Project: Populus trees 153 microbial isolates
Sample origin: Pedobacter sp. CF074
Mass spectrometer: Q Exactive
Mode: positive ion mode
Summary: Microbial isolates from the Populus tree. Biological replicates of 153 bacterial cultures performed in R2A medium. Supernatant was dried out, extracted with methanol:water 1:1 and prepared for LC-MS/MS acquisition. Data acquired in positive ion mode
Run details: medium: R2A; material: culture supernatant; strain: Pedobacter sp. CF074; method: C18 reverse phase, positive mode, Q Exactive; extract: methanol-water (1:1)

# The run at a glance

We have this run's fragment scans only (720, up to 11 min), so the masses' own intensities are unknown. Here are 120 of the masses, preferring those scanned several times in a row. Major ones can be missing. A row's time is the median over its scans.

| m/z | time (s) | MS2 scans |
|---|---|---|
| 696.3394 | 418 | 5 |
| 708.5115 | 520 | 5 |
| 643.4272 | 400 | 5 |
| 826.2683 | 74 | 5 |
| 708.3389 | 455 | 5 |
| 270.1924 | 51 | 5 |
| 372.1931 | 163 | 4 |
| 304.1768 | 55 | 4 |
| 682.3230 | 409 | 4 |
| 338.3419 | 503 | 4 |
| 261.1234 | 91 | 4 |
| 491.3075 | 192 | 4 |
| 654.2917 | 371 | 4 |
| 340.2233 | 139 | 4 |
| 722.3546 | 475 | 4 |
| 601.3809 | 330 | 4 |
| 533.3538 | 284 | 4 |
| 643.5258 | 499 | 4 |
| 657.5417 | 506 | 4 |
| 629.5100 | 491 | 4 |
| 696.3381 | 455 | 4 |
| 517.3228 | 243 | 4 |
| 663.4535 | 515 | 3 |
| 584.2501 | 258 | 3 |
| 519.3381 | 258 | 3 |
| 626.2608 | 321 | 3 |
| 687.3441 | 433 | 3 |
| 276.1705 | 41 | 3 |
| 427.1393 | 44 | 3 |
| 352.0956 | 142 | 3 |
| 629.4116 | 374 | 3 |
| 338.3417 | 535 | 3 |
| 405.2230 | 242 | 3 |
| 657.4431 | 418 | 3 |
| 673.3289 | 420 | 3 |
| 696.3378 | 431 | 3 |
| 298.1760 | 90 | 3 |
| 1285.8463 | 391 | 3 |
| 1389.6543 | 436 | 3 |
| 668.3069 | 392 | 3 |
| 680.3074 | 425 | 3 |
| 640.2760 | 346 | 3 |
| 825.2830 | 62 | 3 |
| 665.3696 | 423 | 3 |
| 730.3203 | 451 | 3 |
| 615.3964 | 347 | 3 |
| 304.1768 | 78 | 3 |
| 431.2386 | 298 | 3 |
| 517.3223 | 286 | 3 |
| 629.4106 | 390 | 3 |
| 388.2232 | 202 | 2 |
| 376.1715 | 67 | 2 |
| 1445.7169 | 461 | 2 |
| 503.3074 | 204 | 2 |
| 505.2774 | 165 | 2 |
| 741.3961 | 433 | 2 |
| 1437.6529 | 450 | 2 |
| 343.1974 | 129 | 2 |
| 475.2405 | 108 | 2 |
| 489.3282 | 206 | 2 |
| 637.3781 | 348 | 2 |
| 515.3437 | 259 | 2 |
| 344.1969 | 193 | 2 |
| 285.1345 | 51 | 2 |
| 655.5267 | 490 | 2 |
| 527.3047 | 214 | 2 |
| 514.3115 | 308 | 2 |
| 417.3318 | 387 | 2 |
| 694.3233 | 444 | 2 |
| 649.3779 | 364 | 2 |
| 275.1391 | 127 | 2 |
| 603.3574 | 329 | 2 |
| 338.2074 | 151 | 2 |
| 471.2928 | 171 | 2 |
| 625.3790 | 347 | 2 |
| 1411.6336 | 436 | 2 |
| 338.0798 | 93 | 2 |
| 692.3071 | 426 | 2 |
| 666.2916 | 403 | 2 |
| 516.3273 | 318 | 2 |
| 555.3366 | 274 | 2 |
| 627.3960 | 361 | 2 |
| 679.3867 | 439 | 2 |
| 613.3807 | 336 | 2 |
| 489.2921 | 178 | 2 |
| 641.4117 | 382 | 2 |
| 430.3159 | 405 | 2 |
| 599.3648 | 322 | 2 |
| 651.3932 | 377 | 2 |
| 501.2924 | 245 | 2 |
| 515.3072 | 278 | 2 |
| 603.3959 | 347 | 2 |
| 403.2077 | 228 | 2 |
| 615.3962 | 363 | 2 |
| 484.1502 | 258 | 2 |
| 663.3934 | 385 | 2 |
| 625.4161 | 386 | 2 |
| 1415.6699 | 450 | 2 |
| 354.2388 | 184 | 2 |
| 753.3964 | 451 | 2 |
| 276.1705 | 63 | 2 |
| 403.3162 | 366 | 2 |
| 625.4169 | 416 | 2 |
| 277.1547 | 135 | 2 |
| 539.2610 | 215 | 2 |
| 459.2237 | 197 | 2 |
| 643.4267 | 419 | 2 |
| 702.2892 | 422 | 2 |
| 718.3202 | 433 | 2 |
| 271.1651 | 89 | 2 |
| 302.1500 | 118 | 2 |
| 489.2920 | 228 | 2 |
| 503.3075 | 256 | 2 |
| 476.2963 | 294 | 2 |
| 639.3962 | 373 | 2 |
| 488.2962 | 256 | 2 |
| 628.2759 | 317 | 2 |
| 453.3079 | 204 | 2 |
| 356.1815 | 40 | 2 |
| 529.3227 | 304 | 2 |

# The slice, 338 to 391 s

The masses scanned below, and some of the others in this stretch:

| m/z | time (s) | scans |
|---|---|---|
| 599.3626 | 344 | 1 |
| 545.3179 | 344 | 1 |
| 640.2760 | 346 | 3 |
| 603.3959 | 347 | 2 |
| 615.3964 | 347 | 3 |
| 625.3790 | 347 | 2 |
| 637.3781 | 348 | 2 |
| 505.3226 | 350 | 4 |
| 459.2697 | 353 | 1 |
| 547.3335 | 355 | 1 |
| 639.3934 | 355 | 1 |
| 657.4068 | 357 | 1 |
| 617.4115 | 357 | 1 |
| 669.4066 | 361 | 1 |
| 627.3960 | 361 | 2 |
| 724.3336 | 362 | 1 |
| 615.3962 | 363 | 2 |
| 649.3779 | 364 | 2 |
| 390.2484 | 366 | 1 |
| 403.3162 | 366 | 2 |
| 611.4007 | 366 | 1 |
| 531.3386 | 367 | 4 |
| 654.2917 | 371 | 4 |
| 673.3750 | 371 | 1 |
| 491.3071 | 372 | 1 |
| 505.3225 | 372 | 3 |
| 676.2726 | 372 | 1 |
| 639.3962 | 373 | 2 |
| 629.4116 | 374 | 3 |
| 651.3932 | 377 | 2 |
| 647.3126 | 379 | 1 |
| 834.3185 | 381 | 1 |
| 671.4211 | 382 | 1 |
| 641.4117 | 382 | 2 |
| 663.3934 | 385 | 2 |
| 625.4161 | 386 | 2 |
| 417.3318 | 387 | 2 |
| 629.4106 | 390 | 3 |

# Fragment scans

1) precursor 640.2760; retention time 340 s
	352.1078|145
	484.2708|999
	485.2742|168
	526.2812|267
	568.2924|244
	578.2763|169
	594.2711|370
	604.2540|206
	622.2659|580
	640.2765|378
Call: Losses from the precursor: H2O to 622.2659, 2 H2O to 604.2540, CH2O2 to 594.2711. Tentative formulas, best first: C34H41F2N3O5P+, score 0.50. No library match.

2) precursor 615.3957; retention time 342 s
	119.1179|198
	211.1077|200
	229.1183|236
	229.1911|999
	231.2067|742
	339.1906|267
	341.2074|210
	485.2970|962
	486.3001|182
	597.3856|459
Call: Ion C30H55N4O9+, likely [M+H]+ of C30H54N4O9; structure open. Estimated probability 0.98.

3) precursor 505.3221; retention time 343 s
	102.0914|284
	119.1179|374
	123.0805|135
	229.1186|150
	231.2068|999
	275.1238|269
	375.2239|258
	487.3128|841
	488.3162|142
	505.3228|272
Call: Ion C23H45N4O8+, likely [M+H]+ of C23H44N4O8; structure open. Estimated probability 0.98. Class: Fatty Acyls.

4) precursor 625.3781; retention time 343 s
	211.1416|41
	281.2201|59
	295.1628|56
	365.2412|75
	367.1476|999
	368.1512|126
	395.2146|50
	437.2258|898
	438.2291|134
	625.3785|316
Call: Best ion formula, uncertain: C31H53N4O9+. This scan alone may not settle the call. Estimated probability 0.73.

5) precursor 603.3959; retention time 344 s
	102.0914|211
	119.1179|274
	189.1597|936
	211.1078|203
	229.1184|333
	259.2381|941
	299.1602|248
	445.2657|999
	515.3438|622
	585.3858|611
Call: Losses from the precursor: H2O to 585.3858. Small ions: 119.1179 C5H15N2O+, 102.0914 C5H12NO+. Tentative formulas, best first: C29H55N4O9+, score 0.55. Top candidate: [M+H]+ of C29H54N4O9. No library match.

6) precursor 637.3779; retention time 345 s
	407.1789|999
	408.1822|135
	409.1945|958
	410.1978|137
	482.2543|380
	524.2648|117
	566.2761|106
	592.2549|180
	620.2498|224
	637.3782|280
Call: Appears at about the same time as scan 2, and the two masses fit one molecule, C30H54N4O9, as [M+H]+ there and [M+Na]+ here. The ion is then C30H54N4NaO9+.

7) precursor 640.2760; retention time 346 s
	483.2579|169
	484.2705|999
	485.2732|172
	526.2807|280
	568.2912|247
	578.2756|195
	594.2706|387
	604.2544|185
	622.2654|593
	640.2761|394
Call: Ion C34H41F2N3O5P+; neutral C34H40F2N3O5P, RDBE 16; structure open.

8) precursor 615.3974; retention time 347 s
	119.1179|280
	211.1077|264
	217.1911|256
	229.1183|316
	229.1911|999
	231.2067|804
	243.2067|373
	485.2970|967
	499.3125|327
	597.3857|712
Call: Losses from the precursor: H2O to 597.3857. [M+H]+ of C30H54N4O9; a weak lead is CCCCCC=CC(=O)N(O)CCCCCNC(=O)CC(O)(CC(=O)NCCCCCN(O)C(=O)CCC(C)C)C(=O)O or something close to it. Estimated probability 0.51. Class: Fatty Acyls.

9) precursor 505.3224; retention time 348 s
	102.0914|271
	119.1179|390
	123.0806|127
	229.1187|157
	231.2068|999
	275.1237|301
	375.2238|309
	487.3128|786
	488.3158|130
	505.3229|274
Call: Ion C23H45N4O8+, likely [M+H]+ of C23H44N4O8; structure open. Estimated probability 0.99. Class: Fatty Acyls.

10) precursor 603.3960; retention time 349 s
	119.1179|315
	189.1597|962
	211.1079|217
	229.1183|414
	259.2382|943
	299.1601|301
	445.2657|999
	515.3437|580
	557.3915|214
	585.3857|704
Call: Losses from the precursor: H2O to 585.3857, CH2O2 to 557.3915. Small ions: 119.1179 C5H15N2O+. Tentative formulas, best first: C29H55N4O9+, score 0.63. Top candidate: [M+H]+ of C29H54N4O9. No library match.

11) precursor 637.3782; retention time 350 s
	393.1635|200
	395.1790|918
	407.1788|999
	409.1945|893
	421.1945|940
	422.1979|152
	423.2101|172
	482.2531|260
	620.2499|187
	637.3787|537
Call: Comes out with scan 8, and the two masses fit one molecule, C30H54N4O9, as [M+H]+ there and [M+Na]+ here. So this ion is probably C30H54N4NaO9+.

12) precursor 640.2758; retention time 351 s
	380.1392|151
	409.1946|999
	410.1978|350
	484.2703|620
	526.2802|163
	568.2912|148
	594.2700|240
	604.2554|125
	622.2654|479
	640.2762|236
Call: Losses from the precursor: H2O to 622.2654, 2 H2O to 604.2554, CH2O2 to 594.2700. No confident formula. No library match.

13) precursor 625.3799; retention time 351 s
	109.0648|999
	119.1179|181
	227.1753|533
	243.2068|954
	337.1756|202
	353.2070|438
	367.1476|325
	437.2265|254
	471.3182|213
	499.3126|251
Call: Ion C31H53N4O9+, likely [M+H]+ of C31H52N4O9; structure open. Estimated probability 0.84. Class: Fatty Acyls.

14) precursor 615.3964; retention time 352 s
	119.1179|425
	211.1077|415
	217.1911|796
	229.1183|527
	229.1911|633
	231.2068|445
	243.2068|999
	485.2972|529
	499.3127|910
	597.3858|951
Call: Losses from the precursor: H2O to 597.3858. [M+H]+ of C30H54N4O9; a weak lead is CCCCCC=CC(=O)N(O)CCCCCNC(=O)CC(O)(CC(=O)NCCCCCN(O)C(=O)CCC(C)C)C(=O)O or something close to it. Estimated probability 0.51. Class: Fatty Acyls.

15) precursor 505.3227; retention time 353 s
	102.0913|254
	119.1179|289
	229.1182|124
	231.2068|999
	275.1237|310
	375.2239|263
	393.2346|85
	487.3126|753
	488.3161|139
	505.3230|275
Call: Ion C23H45N4O8+, likely [M+H]+ of C23H44N4O8; structure open. Estimated probability 0.99. Class: Fatty Acyls.

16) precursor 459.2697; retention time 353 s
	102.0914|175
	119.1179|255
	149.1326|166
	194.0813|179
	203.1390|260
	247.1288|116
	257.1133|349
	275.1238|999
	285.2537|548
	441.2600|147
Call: Ion C22H39N2O8+, likely [M+H]+ of C22H38N2O8; structure open. Estimated probability 0.95.

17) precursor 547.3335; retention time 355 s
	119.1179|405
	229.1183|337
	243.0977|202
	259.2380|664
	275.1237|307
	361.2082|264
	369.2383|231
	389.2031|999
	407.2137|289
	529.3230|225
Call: Ion C25H47N4O9+, likely [M+H]+ of C25H46N4O9; structure open. Estimated probability 1.00. Class: Fatty Acyls.

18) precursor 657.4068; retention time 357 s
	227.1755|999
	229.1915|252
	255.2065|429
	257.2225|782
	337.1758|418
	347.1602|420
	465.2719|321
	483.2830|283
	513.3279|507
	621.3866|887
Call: Losses from the precursor: 2 H2O to 621.3866. Best ion formula, uncertain: C32H57N4O10+. Estimated probability 0.56.

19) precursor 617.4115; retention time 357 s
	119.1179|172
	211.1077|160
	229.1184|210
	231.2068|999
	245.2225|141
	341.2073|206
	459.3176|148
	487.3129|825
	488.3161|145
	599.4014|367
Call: Losses from the precursor: H2O to 599.4014. Small ions: 119.1179 C5H15N2O+. Tentative formulas, best first: C30H57N4O9+, score 0.57. Top candidate: [M+H]+ of C30H56N4O9. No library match.

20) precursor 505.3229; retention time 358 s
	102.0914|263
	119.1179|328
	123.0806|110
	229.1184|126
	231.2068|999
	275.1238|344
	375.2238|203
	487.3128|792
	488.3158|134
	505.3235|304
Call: Ion C23H45N4O8+, likely [M+H]+ of C23H44N4O8; structure open. Estimated probability 0.99. Class: Fatty Acyls.

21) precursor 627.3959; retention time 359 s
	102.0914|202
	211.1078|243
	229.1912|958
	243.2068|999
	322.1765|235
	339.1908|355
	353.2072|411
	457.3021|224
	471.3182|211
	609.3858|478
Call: Losses from the precursor: H2O to 609.3858. Best ion formula, uncertain: C31H55N4O9+. Estimated probability 0.54.

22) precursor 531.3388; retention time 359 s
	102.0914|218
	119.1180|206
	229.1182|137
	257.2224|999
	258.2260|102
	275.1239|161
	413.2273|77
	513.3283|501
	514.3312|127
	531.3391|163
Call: Ion C25H47N4O8+, likely [M+H]+ of C25H46N4O8; structure open. Estimated probability 0.99. Class: Fatty Acyls.

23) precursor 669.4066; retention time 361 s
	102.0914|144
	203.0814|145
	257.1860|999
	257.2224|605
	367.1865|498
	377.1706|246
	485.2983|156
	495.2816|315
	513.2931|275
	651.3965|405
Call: Losses from the precursor: H2O to 651.3965. Small ions: 102.0914 C5H12NO+. Tentative formulas, best first: C33H57N4O10+, score 0.77. Top candidate: [M+H]+ of C33H56N4O10. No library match.

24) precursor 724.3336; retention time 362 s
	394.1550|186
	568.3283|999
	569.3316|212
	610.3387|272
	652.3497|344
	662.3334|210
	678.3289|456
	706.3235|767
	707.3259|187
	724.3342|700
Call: Losses from the precursor: H2O to 706.3235, CH2O2 to 678.3289. No confident formula. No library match.

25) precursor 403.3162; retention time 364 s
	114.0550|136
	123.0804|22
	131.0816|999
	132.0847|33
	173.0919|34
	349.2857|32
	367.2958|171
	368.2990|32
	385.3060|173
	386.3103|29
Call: Ion C21H43N2O5+, likely [M+H]+ of C21H42N2O5; structure open. Estimated probability 0.99. Class: Carboxylic acids and derivatives.

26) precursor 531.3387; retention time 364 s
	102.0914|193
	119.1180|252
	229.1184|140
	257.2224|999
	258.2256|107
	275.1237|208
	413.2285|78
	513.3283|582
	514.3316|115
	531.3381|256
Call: Ion C25H47N4O8+, likely [M+H]+ of C25H46N4O8; structure open. Estimated probability 0.99. Class: Fatty Acyls.

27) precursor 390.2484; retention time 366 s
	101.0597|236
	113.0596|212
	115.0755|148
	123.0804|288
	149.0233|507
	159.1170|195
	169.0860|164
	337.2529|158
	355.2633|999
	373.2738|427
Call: Ion C19H36NO7+, likely [M+NH4]+ of C19H32O7; structure open. This scan alone may not settle the call. Estimated probability 0.74.

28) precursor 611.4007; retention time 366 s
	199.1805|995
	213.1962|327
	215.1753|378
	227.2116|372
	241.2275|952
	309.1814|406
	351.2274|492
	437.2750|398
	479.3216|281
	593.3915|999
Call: Losses from the precursor: H2O to 593.3915. Tentative formulas, best first: C31H55N4O8+, score 0.69. Top candidate: [M+H]+ of C31H54N4O8. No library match.

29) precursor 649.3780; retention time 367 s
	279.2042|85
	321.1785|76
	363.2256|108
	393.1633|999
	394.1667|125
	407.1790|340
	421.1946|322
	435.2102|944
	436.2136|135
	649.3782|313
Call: Tentative formulas, best first: C31H54N4NaO9+, score 0.08. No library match.

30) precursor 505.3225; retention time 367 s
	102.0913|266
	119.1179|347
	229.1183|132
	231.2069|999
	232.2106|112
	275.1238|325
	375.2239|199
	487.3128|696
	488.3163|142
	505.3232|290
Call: Ion C23H45N4O8+, likely [M+H]+ of C23H44N4O8; structure open. Estimated probability 0.98.

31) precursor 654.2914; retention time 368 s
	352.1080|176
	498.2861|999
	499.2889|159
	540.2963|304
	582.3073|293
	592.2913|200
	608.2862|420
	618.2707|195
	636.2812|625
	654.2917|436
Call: Losses from the precursor: H2O to 636.2812, 2 H2O to 618.2707, CH2O2 to 608.2862. Tentative formulas, best first: C35H43F2N3O5P+, score 0.50. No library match.

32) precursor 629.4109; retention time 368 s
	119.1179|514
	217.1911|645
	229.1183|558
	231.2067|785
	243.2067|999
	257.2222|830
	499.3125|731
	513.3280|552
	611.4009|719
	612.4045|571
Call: Ion C31H57N4O9+, likely [M+H]+ of C31H56N4O9; structure open. Estimated probability 0.97. Class: Fatty Acyls.

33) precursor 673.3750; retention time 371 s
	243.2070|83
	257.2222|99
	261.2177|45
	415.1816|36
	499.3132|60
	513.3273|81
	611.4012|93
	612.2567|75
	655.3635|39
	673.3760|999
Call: Appears at about the same time as scan 32, and the two masses fit one molecule, C31H56N4O9, as [M+H]+ there and [M+2Na-H]+ here. From this scan alone: Losses from the precursor: H2O to 655.3635. No confident formula. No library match.

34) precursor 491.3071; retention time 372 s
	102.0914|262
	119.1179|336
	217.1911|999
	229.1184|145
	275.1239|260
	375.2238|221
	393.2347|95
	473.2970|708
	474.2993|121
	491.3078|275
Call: Ion C22H43N4O8+, likely [M+H]+ of C22H42N4O8; structure open. Estimated probability 0.98. Class: Fatty Acyls.

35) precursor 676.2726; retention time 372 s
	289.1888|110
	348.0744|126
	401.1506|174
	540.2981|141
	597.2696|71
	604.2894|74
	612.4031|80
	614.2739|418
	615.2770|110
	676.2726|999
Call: No confident formula. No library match.

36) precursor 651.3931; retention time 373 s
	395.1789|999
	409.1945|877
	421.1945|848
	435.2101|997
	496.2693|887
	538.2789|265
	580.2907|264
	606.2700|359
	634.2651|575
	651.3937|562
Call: Comes out with scan 32, and the two masses fit one molecule, C31H56N4O9, as [M+H]+ there and [M+Na]+ here. That would make the ion C31H56N4NaO9+.

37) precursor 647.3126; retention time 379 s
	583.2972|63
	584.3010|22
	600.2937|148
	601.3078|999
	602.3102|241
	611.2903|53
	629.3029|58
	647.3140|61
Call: Losses from the precursor: CH2O2 to 601.3078. Tentative formulas, best first: C38H45F2N2O3S+, score 0.50; C37H44FN2O7+, score 0.50. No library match.

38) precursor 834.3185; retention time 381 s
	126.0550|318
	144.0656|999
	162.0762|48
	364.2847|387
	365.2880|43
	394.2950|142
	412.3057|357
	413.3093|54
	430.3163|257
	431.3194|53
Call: Small ions: 144.0656 C6H10NO3+, 126.0550 C6H8NO2+. No confident formula. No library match.

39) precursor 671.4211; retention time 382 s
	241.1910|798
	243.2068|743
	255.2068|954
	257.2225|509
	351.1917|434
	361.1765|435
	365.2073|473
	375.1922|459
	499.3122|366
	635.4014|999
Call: Losses from the precursor: 2 H2O to 635.4014. No confident formula. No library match.

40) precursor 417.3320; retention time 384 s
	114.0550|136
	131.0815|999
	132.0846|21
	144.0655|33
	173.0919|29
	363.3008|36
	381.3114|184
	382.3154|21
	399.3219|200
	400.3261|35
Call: Ion C22H45N2O5+, likely [M+H]+ of C22H44N2O5; structure open. Estimated probability 0.98. Class: Carboxylic acids and derivatives.

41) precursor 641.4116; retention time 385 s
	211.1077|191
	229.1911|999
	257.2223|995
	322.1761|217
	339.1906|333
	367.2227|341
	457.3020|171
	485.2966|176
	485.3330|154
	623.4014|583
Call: Ion C32H57N4O9+, likely [M+H]+ of C32H56N4O9; structure open. Estimated probability 0.98. Class: Fatty Acyls.

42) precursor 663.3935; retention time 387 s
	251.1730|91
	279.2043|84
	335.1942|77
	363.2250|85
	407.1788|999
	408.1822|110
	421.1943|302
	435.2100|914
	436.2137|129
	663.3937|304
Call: Appears at about the same time as scan 41, and the two masses fit one molecule, C32H56N4O9, as [M+H]+ there and [M+Na]+ here. So this ion is probably C32H56N4NaO9+.

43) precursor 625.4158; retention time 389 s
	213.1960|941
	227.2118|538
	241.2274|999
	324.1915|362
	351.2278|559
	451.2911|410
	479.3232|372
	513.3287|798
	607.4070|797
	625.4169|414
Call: Losses from the precursor: H2O to 607.4070. Ion C32H57N4O8+, likely [M+H]+ of C32H56N4O8; structure open. Estimated probability 0.84.

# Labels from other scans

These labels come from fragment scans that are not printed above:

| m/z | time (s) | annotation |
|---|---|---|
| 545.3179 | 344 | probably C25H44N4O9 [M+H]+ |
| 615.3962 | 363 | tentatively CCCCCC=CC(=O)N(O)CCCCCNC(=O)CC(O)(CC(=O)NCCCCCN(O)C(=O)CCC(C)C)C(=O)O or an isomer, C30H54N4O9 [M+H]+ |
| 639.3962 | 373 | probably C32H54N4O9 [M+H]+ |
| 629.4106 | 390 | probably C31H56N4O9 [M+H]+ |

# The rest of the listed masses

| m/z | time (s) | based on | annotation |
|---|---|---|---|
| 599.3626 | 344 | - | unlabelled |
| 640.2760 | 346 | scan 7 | C34H41F2N3O5P+ |
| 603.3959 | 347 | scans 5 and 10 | unlabelled |
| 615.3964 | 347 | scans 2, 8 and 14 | tentatively CCCCCC=CC(=O)N(O)CCCCCNC(=O)CC(O)(CC(=O)NCCCCCN(O)C(=O)CCC(C)C)C(=O)O or an isomer, C30H54N4O9 [M+H]+ |
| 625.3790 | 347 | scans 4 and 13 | probably C31H52N4O9 [M+H]+ |
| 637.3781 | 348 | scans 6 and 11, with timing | probably [M+Na]+ of the molecule that gives 615.3964 (C30H54N4O9) |
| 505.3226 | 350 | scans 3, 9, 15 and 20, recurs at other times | probably C23H44N4O8 [M+H]+ (perhaps background, or a peak's tail) |
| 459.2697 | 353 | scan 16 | probably C22H38N2O8 [M+H]+ |
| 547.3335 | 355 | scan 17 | probably C25H46N4O9 [M+H]+ |
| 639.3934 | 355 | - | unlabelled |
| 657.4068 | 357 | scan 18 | tentatively C32H57N4O10+ |
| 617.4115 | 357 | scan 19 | unlabelled |
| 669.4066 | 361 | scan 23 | unlabelled |
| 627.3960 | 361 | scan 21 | tentatively C31H55N4O9+ |
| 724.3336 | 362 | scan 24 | unlabelled |
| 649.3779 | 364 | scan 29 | unlabelled |
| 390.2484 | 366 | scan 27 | probably C19H32O7 [M+NH4]+ |
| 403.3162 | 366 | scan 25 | probably C21H42N2O5 [M+H]+ |
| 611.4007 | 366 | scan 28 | unlabelled |
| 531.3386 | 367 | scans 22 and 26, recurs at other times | probably C25H46N4O8 [M+H]+ (perhaps background, or a peak's tail) |
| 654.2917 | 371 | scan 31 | unlabelled |
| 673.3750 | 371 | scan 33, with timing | probably [M+2Na-H]+ of the molecule that gives 629.4116 (C31H56N4O9) |
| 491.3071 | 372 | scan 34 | probably C22H42N4O8 [M+H]+ |
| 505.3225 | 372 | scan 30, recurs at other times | probably C23H44N4O8 [M+H]+ (perhaps background, or a peak's tail) |
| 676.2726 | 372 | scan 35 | unlabelled |
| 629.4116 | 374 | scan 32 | probably C31H56N4O9 [M+H]+ |
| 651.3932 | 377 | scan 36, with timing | probably [M+Na]+ of the molecule that gives 629.4116 (C31H56N4O9) |
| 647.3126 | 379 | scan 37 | unlabelled |
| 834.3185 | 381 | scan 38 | unlabelled |
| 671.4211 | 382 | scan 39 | unlabelled |
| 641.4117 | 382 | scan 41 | probably C32H56N4O9 [M+H]+ |
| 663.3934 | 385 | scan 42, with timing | probably [M+Na]+ of the molecule that gives 641.4117 (C32H56N4O9) |
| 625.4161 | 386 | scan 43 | probably C32H56N4O8 [M+H]+ |
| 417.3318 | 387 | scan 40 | probably C22H44N2O5 [M+H]+ |

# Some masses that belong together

- At 347 s, 2 masses probably come from one molecule, tentatively CCCCCC=CC(=O)N(O)CCCCCNC(=O)CC(O)(CC(=O)NCCCCCN(O)C(=O)CCC(C)C)C(=O)O or an isomer (C30H54N4O9): 615.3964 [M+H]+ and 637.3781 [M+Na]+.
- At 374 s, 3 masses probably come from one molecule, C31H56N4O9: 629.4116 [M+H]+, 651.3932 [M+Na]+ and 673.3750 [M+2Na-H]+.
- At 382 s, 2 masses probably come from one molecule, C32H56N4O9: 641.4117 [M+H]+ and 663.3934 [M+Na]+.